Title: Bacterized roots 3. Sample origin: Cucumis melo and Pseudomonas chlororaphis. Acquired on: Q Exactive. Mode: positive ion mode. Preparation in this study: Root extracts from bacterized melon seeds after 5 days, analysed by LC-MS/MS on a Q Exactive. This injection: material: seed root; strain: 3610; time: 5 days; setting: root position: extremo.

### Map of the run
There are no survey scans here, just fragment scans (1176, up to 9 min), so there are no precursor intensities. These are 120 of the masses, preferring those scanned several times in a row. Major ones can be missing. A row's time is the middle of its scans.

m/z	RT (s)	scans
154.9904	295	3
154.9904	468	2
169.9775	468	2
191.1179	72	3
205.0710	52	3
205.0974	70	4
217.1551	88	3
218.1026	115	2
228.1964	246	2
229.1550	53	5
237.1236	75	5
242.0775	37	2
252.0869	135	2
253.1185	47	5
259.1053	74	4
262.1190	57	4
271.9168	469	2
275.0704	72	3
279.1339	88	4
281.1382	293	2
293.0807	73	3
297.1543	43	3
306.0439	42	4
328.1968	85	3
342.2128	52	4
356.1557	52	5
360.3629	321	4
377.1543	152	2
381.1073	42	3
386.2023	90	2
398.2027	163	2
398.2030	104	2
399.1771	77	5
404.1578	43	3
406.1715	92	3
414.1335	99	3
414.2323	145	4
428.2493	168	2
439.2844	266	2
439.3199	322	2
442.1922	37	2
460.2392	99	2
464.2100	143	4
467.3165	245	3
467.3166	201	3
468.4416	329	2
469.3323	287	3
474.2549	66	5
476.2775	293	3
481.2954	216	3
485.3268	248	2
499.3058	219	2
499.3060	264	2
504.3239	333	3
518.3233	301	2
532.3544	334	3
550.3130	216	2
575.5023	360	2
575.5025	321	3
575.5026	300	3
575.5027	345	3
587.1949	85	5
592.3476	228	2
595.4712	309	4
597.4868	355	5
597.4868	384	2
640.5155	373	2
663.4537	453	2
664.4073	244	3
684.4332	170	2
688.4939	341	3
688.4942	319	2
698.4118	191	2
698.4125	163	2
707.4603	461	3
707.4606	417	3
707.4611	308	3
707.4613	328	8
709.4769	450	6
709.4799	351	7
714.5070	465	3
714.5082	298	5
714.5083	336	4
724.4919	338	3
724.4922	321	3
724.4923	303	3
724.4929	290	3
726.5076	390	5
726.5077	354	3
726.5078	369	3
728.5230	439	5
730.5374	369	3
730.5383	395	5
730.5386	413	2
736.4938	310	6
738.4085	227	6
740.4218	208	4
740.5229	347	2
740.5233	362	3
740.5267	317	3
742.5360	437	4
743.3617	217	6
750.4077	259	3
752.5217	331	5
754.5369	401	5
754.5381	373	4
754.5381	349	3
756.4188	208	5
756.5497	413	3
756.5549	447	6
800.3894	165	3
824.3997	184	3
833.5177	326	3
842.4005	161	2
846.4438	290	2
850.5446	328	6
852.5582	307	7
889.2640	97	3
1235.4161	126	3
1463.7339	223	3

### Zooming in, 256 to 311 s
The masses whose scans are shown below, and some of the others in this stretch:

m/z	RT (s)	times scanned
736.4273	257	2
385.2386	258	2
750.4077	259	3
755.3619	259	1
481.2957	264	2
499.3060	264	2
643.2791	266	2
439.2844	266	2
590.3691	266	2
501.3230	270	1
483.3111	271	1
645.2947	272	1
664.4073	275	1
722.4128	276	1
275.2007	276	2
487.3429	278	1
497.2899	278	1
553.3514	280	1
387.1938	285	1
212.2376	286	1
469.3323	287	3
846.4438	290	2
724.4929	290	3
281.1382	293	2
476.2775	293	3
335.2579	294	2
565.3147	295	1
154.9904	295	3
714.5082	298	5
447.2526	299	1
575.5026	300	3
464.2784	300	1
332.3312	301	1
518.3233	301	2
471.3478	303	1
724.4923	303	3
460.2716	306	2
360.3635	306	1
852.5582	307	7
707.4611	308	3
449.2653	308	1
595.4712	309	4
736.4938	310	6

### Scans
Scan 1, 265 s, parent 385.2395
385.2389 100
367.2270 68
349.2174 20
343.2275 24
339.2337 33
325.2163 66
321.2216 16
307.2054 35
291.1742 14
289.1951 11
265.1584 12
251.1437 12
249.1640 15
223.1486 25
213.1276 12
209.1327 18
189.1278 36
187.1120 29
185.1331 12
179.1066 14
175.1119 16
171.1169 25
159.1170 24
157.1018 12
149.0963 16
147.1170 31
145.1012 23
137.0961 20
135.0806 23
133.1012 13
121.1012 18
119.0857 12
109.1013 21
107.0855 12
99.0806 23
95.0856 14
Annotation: Best ion formula, uncertain: C24H33O4+.
Peaks: 385.2389 C24H33O4+ precursor; 367.2270 C24H31O3+ loss of H2O; 349.2174 C24H29O2+ loss of 2 H2O; 343.2275 C22H31O3+ loss of C2H2O; 325.2163 C22H29O2+ loss of C2H4O2; 321.2216 C23H29O+ loss of CH2O2 + H2O; 307.2054 C22H27O+ loss of C2H6O3; 291.1742 C21H23O+; 289.1951 C22H25+; 265.1584 C19H21O+; 251.1437 C18H19O+; 249.1640 C19H21+; 223.1486 C17H19+; 213.1276 C15H17O+; 209.1327 C16H17+; 189.1278 C13H17O+; 187.1120 C13H15O+; 185.1331 C14H17+; 179.1066 C11H15O2+; 175.1119 C12H15O+; 171.1169 C13H15+; 159.1170 C12H15+; 157.1018 C12H13+; 149.0963 C10H13O+; 147.1170 C11H15+; 145.1012 C11H13+; 137.0961 C9H13O+; 135.0806 C9H11O+; 133.1012 C10H13+; 121.1012 C9H13+; 119.0857 C9H11+; 109.1013 C8H13+; 107.0855 C8H11+; 99.0806 C6H11O+; 95.0856 C7H11+

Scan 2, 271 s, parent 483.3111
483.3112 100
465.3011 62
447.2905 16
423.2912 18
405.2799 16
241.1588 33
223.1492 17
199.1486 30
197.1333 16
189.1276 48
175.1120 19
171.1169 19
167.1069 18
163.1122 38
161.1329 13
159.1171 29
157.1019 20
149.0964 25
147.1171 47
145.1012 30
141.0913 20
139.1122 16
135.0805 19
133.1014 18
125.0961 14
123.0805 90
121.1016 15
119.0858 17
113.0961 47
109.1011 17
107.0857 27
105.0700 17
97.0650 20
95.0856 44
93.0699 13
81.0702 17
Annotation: Level 3: related to the [M+H-2H2O]+ ion of Cucurbitacin D, CC(C)(O)C=CC(=O)C(C)(O)C1C(O)CC2(C)C3CC=C4C(CC(O)C(=O)C4(C)C)C3(C)C(=O)CC12C, with +H2 (+2.0157 Da). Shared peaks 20, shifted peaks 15. That gives C30H43O5+. Treat the relationship as a lead only.
Peaks: 483.3112 C30H43O5+ precursor; 465.3011 C30H41O4+ loss of H2O; 447.2905 C30H39O3+ loss of 2 H2O; 423.2912 C28H39O3+ loss of C2H4O2; 405.2799 C28H37O2+ loss of C2H6O3; 241.1588 C17H21O+; 223.1492 C17H19+; 199.1486 C15H19+; 197.1333 C15H17+; 189.1276 C13H17O+; 175.1120 C12H15O+; 171.1169 C13H15+; 167.1069 C10H15O2+; 163.1122 C11H15O+; 161.1329 C12H17+; 159.1171 C12H15+; 157.1019 C12H13+; 149.0964 C10H13O+; 147.1171 C11H15+; 145.1012 C11H13+; 141.0913 C8H13O2+; 139.1122 C9H15O+; 135.0805 C9H11O+; 133.1014 C10H13+; 125.0961 C8H13O+; 123.0805 C8H11O+; 121.1016 C9H13+; 119.0858 C9H11+; 113.0961 C7H13O+; 109.1011 C8H13+; 107.0857 C8H11+; 105.0700 C8H9+; 97.0650 C6H9O+; 95.0856 C7H11+; 93.0699 C7H9+

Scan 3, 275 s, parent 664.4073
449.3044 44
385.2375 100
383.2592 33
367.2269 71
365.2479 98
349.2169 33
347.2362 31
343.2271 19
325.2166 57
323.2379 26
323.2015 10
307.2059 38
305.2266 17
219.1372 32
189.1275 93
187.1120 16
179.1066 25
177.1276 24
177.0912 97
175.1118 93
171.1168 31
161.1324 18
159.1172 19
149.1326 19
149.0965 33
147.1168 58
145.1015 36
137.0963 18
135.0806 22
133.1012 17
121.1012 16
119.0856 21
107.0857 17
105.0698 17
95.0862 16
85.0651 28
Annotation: Likely formula C36H54O10 ([M+NH4]+, ion C36H58NO10+).
Peaks: 385.2375 C24H33O4+; 383.2592 C25H35O3+; 367.2269 C24H31O3+; 365.2479 C25H33O2+; 349.2169 C24H29O2+; 347.2362 C25H31O+; 343.2271 C22H31O3+; 325.2166 C22H29O2+; 323.2379 C23H31O+; 323.2015 C22H27O2+; 307.2059 C22H27O+; 305.2266 C23H29+; 219.1372 C14H19O2+; 189.1275 C13H17O+; 187.1120 C13H15O+; 179.1066 C11H15O2+; 177.1276 C12H17O+; 177.0912 C11H13O2+; 175.1118 C12H15O+; 171.1168 C13H15+; 161.1324 C12H17+; 159.1172 C12H15+; 149.1326 C11H17+; 149.0965 C10H13O+; 147.1168 C11H15+; 145.1015 C11H13+; 137.0963 C9H13O+; 135.0806 C9H11O+; 133.1012 C10H13+; 121.1012 C9H13+; 119.0856 C9H11+; 107.0857 C8H11+; 105.0698 C8H9+; 95.0862 C7H11+; 85.0651 C5H9O+

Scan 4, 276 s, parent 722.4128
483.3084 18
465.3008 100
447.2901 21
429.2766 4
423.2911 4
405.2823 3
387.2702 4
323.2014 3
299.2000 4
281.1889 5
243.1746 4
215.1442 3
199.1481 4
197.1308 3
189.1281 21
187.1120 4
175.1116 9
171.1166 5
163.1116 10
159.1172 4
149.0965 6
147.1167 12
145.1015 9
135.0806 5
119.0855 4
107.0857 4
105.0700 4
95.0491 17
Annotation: Likely formula C38H56O12 ([M+NH4]+, ion C38H60NO12+).
Peaks: 465.3008 C30H41O4+; 387.2702 C28H35O+; 281.1889 C20H25O+; 189.1281 C13H17O+; 175.1116 C12H15O+; 171.1166 C13H15+; 163.1116 C11H15O+; 159.1172 C12H15+; 149.0965 C10H13O+; 147.1167 C11H15+; 145.1015 C11H13+; 135.0806 C9H11O+; 119.0855 C9H11+; 105.0700 C8H9+; 95.0491 C6H7O+
Candidates for C38H56O12 [M+NH4]+, with the chance of each: CC(=O)OC(C)(C)C=CC(=O)C(C)C1C(O)CC2(C)C3CC=C4C(CC(OC5OC(CO)C(O)C(O)C5O)C(=O)C4(C)C)C3(C)C(=O)CC12C (in silico), p=14%; CC(=O)OC(C)(C)C=CC(=O)C(C)(O)C1C(O)CC2(C)C3CC=C4C(C=C(OC5OC(CO)C(O)C(O)C5O)C(=O)C4(C)C)C3(C)CCC12C, p=4%; other, p=82%

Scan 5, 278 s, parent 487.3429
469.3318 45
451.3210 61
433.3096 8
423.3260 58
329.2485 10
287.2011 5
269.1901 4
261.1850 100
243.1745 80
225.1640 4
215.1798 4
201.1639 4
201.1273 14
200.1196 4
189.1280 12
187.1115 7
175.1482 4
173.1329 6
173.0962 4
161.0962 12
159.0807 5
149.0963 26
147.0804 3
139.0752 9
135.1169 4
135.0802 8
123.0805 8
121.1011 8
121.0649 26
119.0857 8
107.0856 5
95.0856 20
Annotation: The ion is C30H47O5+.
Peaks: 469.3318 C30H45O4+ loss of H2O; 451.3210 C30H43O3+ loss of 2 H2O; 433.3096 C30H41O2+ loss of 3 H2O; 423.3260 C29H43O2+ loss of CH2O2 + H2O; 329.2485 C22H33O2+; 287.2011 C19H27O2+; 261.1850 C17H25O2+; 243.1745 C17H23O+; 225.1640 C17H21+; 215.1798 C16H23+; 201.1273 C14H17O+; 189.1280 C13H17O+; 187.1115 C13H15O+; 175.1482 C13H19+; 173.1329 C13H17+; 173.0962 C12H13O+; 161.0962 C11H13O+; 159.0807 C11H11O+; 149.0963 C10H13O+; 139.0752 C8H11O2+; 135.1169 C10H15+; 135.0802 C9H11O+; 123.0805 C8H11O+; 121.1011 C9H13+; 121.0649 C8H9O+; 119.0857 C9H11+; 107.0856 C8H11+; 95.0856 C7H11+

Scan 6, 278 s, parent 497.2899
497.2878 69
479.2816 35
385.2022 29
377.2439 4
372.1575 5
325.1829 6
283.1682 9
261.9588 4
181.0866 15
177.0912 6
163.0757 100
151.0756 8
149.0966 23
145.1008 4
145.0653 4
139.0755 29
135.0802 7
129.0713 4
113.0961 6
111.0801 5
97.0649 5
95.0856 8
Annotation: The ion is C30H41O6+. Possibly formed in the source.
Peaks: 497.2878 C30H41O6+ precursor; 479.2816 C30H39O5+ loss of H2O; 385.2022 C23H29O5+; 283.1682 C19H23O2+; 181.0866 C10H13O3+; 177.0912 C11H13O2+; 163.0757 C10H11O2+; 151.0756 C9H11O2+; 149.0966 C10H13O+; 145.1008 C11H13+; 145.0653 C10H9O+; 139.0755 C8H11O2+; 135.0802 C9H11O+; 113.0961 C7H13O+; 111.0801 C7H11O+; 97.0649 C6H9O+; 95.0856 C7H11+

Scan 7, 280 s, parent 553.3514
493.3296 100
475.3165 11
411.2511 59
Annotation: Best ion formula, uncertain: C32H50NaO6+.
Peaks: 493.3296 C30H46NaO4+ loss of C2H4O2; 475.3165 C30H44NaO3+ loss of C2H6O3; 411.2511 C24H36NaO4+

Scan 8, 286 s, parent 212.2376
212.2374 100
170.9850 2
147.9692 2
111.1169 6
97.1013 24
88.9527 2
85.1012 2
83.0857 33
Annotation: The ion is C14H30N+.
Peaks: 212.2374 C14H30N+ precursor; 111.1169 C8H15+; 97.1013 C7H13+; 85.1012 C6H13+; 83.0857 C6H11+

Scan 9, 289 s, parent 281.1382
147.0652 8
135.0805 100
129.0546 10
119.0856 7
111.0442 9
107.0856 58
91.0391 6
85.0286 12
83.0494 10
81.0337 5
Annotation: The ion is C15H21O5+.
Peaks: 147.0652 C6H11O4+; 135.0805 C9H11O+; 129.0546 C6H9O3+; 119.0856 C9H11+; 111.0442 C6H7O2+; 107.0856 C8H11+; 91.0391 C3H7O3+; 85.0286 C4H5O2+; 83.0494 C5H7O+; 81.0337 C5H5O+
Candidates for C15H22O6 [M+H-H2O]+, with the chance of each: Cc1ccc(C2OC(CO)C(O)C(C(O)CO)O2)cc1C, p=9%; Cc1ccc(C2OCC(O)C(C(O)C(O)CO)O2)c(C)c1, p=5%; other, p=86%

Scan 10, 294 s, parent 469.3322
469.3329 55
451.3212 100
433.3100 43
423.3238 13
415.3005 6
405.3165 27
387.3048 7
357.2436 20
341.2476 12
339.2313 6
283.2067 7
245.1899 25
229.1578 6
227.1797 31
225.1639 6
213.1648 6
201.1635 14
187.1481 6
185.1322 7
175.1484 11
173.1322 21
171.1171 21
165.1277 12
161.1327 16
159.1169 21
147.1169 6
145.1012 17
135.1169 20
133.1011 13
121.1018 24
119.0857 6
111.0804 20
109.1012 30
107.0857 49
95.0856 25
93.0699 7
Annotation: The ion is C30H45O4+.
Peaks: 469.3329 C30H45O4+ precursor; 451.3212 C30H43O3+ loss of H2O; 433.3100 C30H41O2+ loss of 2 H2O; 415.3005 C30H39O+ loss of 3 H2O; 405.3165 C29H41O+ loss of CH2O2 + H2O; 387.3048 C29H39+; 357.2436 C23H33O3+; 341.2476 C23H33O2+; 339.2313 C23H31O2+; 283.2067 C20H27O+; 245.1899 C17H25O+; 229.1578 C16H21O+; 227.1797 C17H23+; 225.1639 C17H21+; 213.1648 C16H21+; 201.1635 C15H21+; 187.1481 C14H19+; 185.1322 C14H17+; 175.1484 C13H19+; 173.1322 C13H17+; 171.1171 C13H15+; 165.1277 C11H17O+; 161.1327 C12H17+; 159.1169 C12H15+; 147.1169 C11H15+; 145.1012 C11H13+; 135.1169 C10H15+; 133.1011 C10H13+; 121.1018 C9H13+; 119.0857 C9H11+; 111.0804 C7H11O+; 109.1012 C8H13+; 107.0857 C8H11+; 95.0856 C7H11+; 93.0699 C7H9+

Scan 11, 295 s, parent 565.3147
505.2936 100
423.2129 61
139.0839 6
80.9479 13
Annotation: Best ion formula, uncertain: C32H46NaO7+.
Peaks: 505.2936 C30H42NaO5+ loss of C2H4O2; 423.2129 C24H32NaO5+

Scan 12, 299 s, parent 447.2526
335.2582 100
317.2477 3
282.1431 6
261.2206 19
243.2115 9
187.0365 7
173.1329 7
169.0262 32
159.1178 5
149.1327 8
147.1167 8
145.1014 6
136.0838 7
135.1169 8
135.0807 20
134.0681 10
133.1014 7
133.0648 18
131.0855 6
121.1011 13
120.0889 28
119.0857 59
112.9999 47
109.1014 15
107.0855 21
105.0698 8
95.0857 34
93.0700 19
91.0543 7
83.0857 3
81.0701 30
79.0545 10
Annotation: Likely formula C22H39O7P ([M+H]+, ion C22H40O7P+).
Peaks: 335.2582 C21H35O3+; 261.2206 C18H29O+; 243.2115 C18H27+; 187.0365 C4H12O6P+; 173.1329 C13H17+; 169.0262 C4H10O5P+; 159.1178 C12H15+; 149.1327 C11H17+; 147.1167 C11H15+; 145.1014 C11H13+; 135.1169 C10H15+; 135.0807 C9H11O+; 133.1014 C10H13+; 133.0648 C9H9O+; 131.0855 C10H11+; 121.1011 C9H13+; 119.0857 C9H11+; 112.9999 CH6O4P+; 109.1014 C8H13+; 107.0855 C8H11+; 105.0698 C8H9+; 95.0857 C7H11+; 93.0700 C7H9+; 91.0543 C7H7+; 81.0701 C6H9+; 79.0545 C6H7+
Candidates for C22H39O7P [M+H]+, with the chance of each: CCC=CCC=CCC=CCCCCCCCC(=O)OCC(O)COP(=O)(O)OC (in silico), p=11%; CCC=CCC=CCC=CCCCCCCCC(=O)OC(CO)COP(=O)(O)OC (in silico), p=4%; other, p=85%

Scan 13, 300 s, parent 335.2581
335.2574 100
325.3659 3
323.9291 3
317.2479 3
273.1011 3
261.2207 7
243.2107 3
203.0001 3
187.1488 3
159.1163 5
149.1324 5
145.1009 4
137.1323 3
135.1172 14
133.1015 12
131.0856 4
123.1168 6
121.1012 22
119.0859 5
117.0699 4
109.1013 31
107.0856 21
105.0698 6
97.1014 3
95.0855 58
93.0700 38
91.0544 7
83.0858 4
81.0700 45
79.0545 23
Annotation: The ion is C21H35O3+.
Peaks: 335.2574 C21H35O3+ precursor; 317.2479 C21H33O2+ loss of H2O; 261.2207 C18H29O+ loss of C3H6O2; 243.2107 C18H27+ loss of C3H8O3; 187.1488 C14H19+; 159.1163 C12H15+; 149.1324 C11H17+; 145.1009 C11H13+; 137.1323 C10H17+; 135.1172 C10H15+; 133.1015 C10H13+; 131.0856 C10H11+; 123.1168 C9H15+; 121.1012 C9H13+; 119.0859 C9H11+; 117.0699 C9H9+; 109.1013 C8H13+; 107.0856 C8H11+; 105.0698 C8H9+; 97.1014 C7H13+; 95.0855 C7H11+; 93.0700 C7H9+; 91.0544 C7H7+; 83.0858 C6H11+; 81.0700 C6H9+; 79.0545 C6H7+

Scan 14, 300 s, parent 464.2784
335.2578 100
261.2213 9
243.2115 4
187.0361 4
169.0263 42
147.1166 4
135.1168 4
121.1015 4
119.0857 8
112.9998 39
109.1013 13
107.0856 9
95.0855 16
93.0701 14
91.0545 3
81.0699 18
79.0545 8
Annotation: Comes out with scan 12, and together they fit one molecule, C22H39O7P, as [M+H]+ there and [M+NH4]+ here. So this ion is probably C22H43NO7P+.
Peaks: 335.2578 C21H35O3+; 261.2213 C18H29O+; 169.0263 C4H10O5P+; 135.1168 C10H15+; 121.1015 C9H13+; 119.0857 C9H11+; 112.9998 CH6O4P+; 109.1013 C8H13+; 107.0856 C8H11+; 95.0855 C7H11+; 93.0701 C7H9+; 81.0699 C6H9+; 79.0545 C6H7+
Candidates for C22H39O7P [M+NH4]+, with the chance of each: CCC=CCC=CCC=CCCCCCCCC(=O)OCC(O)COP(=O)(O)OC (in silico), p=16%; CCC=CCC=CCC=CCCCCCCCC(=O)OC(CO)COP(=O)(O)OC (in silico), p=3%; other, p=81%

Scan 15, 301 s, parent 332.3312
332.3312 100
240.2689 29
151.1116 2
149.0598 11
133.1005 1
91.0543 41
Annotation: The ion is C23H42N+.
Peaks: 332.3312 C23H42N+ precursor; 240.2689 C16H34N+ loss of C7H8; 91.0543 C7H7+

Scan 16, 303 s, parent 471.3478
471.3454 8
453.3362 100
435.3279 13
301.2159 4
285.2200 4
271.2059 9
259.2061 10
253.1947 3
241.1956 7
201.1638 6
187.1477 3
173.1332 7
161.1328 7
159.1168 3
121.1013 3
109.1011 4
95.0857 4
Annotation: Likely formula C30H46O4 ([M+H]+, ion C30H47O4+).
Peaks: 471.3454 C30H47O4+ precursor; 453.3362 C30H45O3+ loss of H2O; 435.3279 C30H43O2+ loss of 2 H2O; 271.2059 C19H27O+; 259.2061 C18H27O+; 241.1956 C18H25+; 201.1638 C15H21+; 173.1332 C13H17+; 161.1328 C12H17+

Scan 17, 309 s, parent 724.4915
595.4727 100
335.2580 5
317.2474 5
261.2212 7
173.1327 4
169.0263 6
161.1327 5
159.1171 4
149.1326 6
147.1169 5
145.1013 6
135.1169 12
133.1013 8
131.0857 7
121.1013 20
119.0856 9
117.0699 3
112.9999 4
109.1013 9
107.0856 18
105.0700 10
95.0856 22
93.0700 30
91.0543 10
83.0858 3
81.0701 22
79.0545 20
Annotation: Best ion formula, uncertain: C40H71NO8P+.
Peaks: 335.2580 C21H35O3+; 317.2474 C21H33O2+; 261.2212 C18H29O+; 173.1327 C13H17+; 169.0263 C4H10O5P+; 161.1327 C12H17+; 159.1171 C12H15+; 149.1326 C11H17+; 147.1169 C11H15+; 145.1013 C11H13+; 135.1169 C10H15+; 133.1013 C10H13+; 131.0857 C10H11+; 121.1013 C9H13+; 119.0856 C9H11+; 112.9999 CH6O4P+; 109.1013 C8H13+; 107.0856 C8H11+; 105.0700 C8H9+; 95.0856 C7H11+; 93.0700 C7H9+; 91.0543 C7H7+; 81.0701 C6H9+; 79.0545 C6H7+

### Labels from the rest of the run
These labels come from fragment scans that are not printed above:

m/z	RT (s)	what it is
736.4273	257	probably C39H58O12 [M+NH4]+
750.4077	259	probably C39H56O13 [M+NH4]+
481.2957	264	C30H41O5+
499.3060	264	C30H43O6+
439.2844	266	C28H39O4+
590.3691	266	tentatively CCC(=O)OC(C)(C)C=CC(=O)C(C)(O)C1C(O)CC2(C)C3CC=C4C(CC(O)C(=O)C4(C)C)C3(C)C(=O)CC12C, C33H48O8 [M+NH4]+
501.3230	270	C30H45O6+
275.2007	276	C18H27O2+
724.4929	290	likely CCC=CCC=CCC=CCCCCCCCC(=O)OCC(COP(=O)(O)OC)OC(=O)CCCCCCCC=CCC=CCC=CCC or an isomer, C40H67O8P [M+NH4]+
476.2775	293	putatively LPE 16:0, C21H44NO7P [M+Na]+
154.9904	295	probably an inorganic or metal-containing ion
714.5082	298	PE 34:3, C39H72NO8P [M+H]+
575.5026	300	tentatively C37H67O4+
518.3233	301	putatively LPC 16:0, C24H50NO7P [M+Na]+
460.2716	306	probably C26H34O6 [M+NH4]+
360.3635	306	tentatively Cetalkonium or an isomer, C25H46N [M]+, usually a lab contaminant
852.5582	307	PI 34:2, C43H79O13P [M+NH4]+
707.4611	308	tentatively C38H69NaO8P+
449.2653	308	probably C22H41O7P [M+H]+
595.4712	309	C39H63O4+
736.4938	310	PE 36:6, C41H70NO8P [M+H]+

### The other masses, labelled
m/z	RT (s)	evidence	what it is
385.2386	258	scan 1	tentatively C24H33O4+
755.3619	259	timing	probably [M+Na]+ of the molecule that gives 750.4077 (C39H56O13)
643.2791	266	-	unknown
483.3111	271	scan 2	C30H43O5+
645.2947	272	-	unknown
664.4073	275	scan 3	probably C36H54O10 [M+NH4]+
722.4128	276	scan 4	probably C38H56O12 [M+NH4]+
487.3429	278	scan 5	C30H47O5+
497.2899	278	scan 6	C30H41O6+
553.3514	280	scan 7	tentatively C32H50NaO6+
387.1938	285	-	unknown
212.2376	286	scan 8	C14H30N+
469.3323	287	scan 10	C30H45O4+
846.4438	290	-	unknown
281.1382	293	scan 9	C15H21O5+
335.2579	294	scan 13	C21H35O3+
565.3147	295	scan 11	tentatively C32H46NaO7+
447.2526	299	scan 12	probably C22H39O7P [M+H]+
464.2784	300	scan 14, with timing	probably [M+NH4]+ of the molecule that gives 447.2526 (C22H39O7P)
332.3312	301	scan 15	C23H42N+
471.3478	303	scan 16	probably C30H46O4 [M+H]+
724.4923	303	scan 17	tentatively C40H71NO8P+

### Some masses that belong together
- At 259 s, 2 masses probably come from one molecule, C39H56O13: 750.4077 [M+NH4]+ and 755.3619 [M+Na]+.
- At 299 s, 2 masses probably come from one molecule, C22H39O7P: 447.2526 [M+H]+ and 464.2784 [M+NH4]+.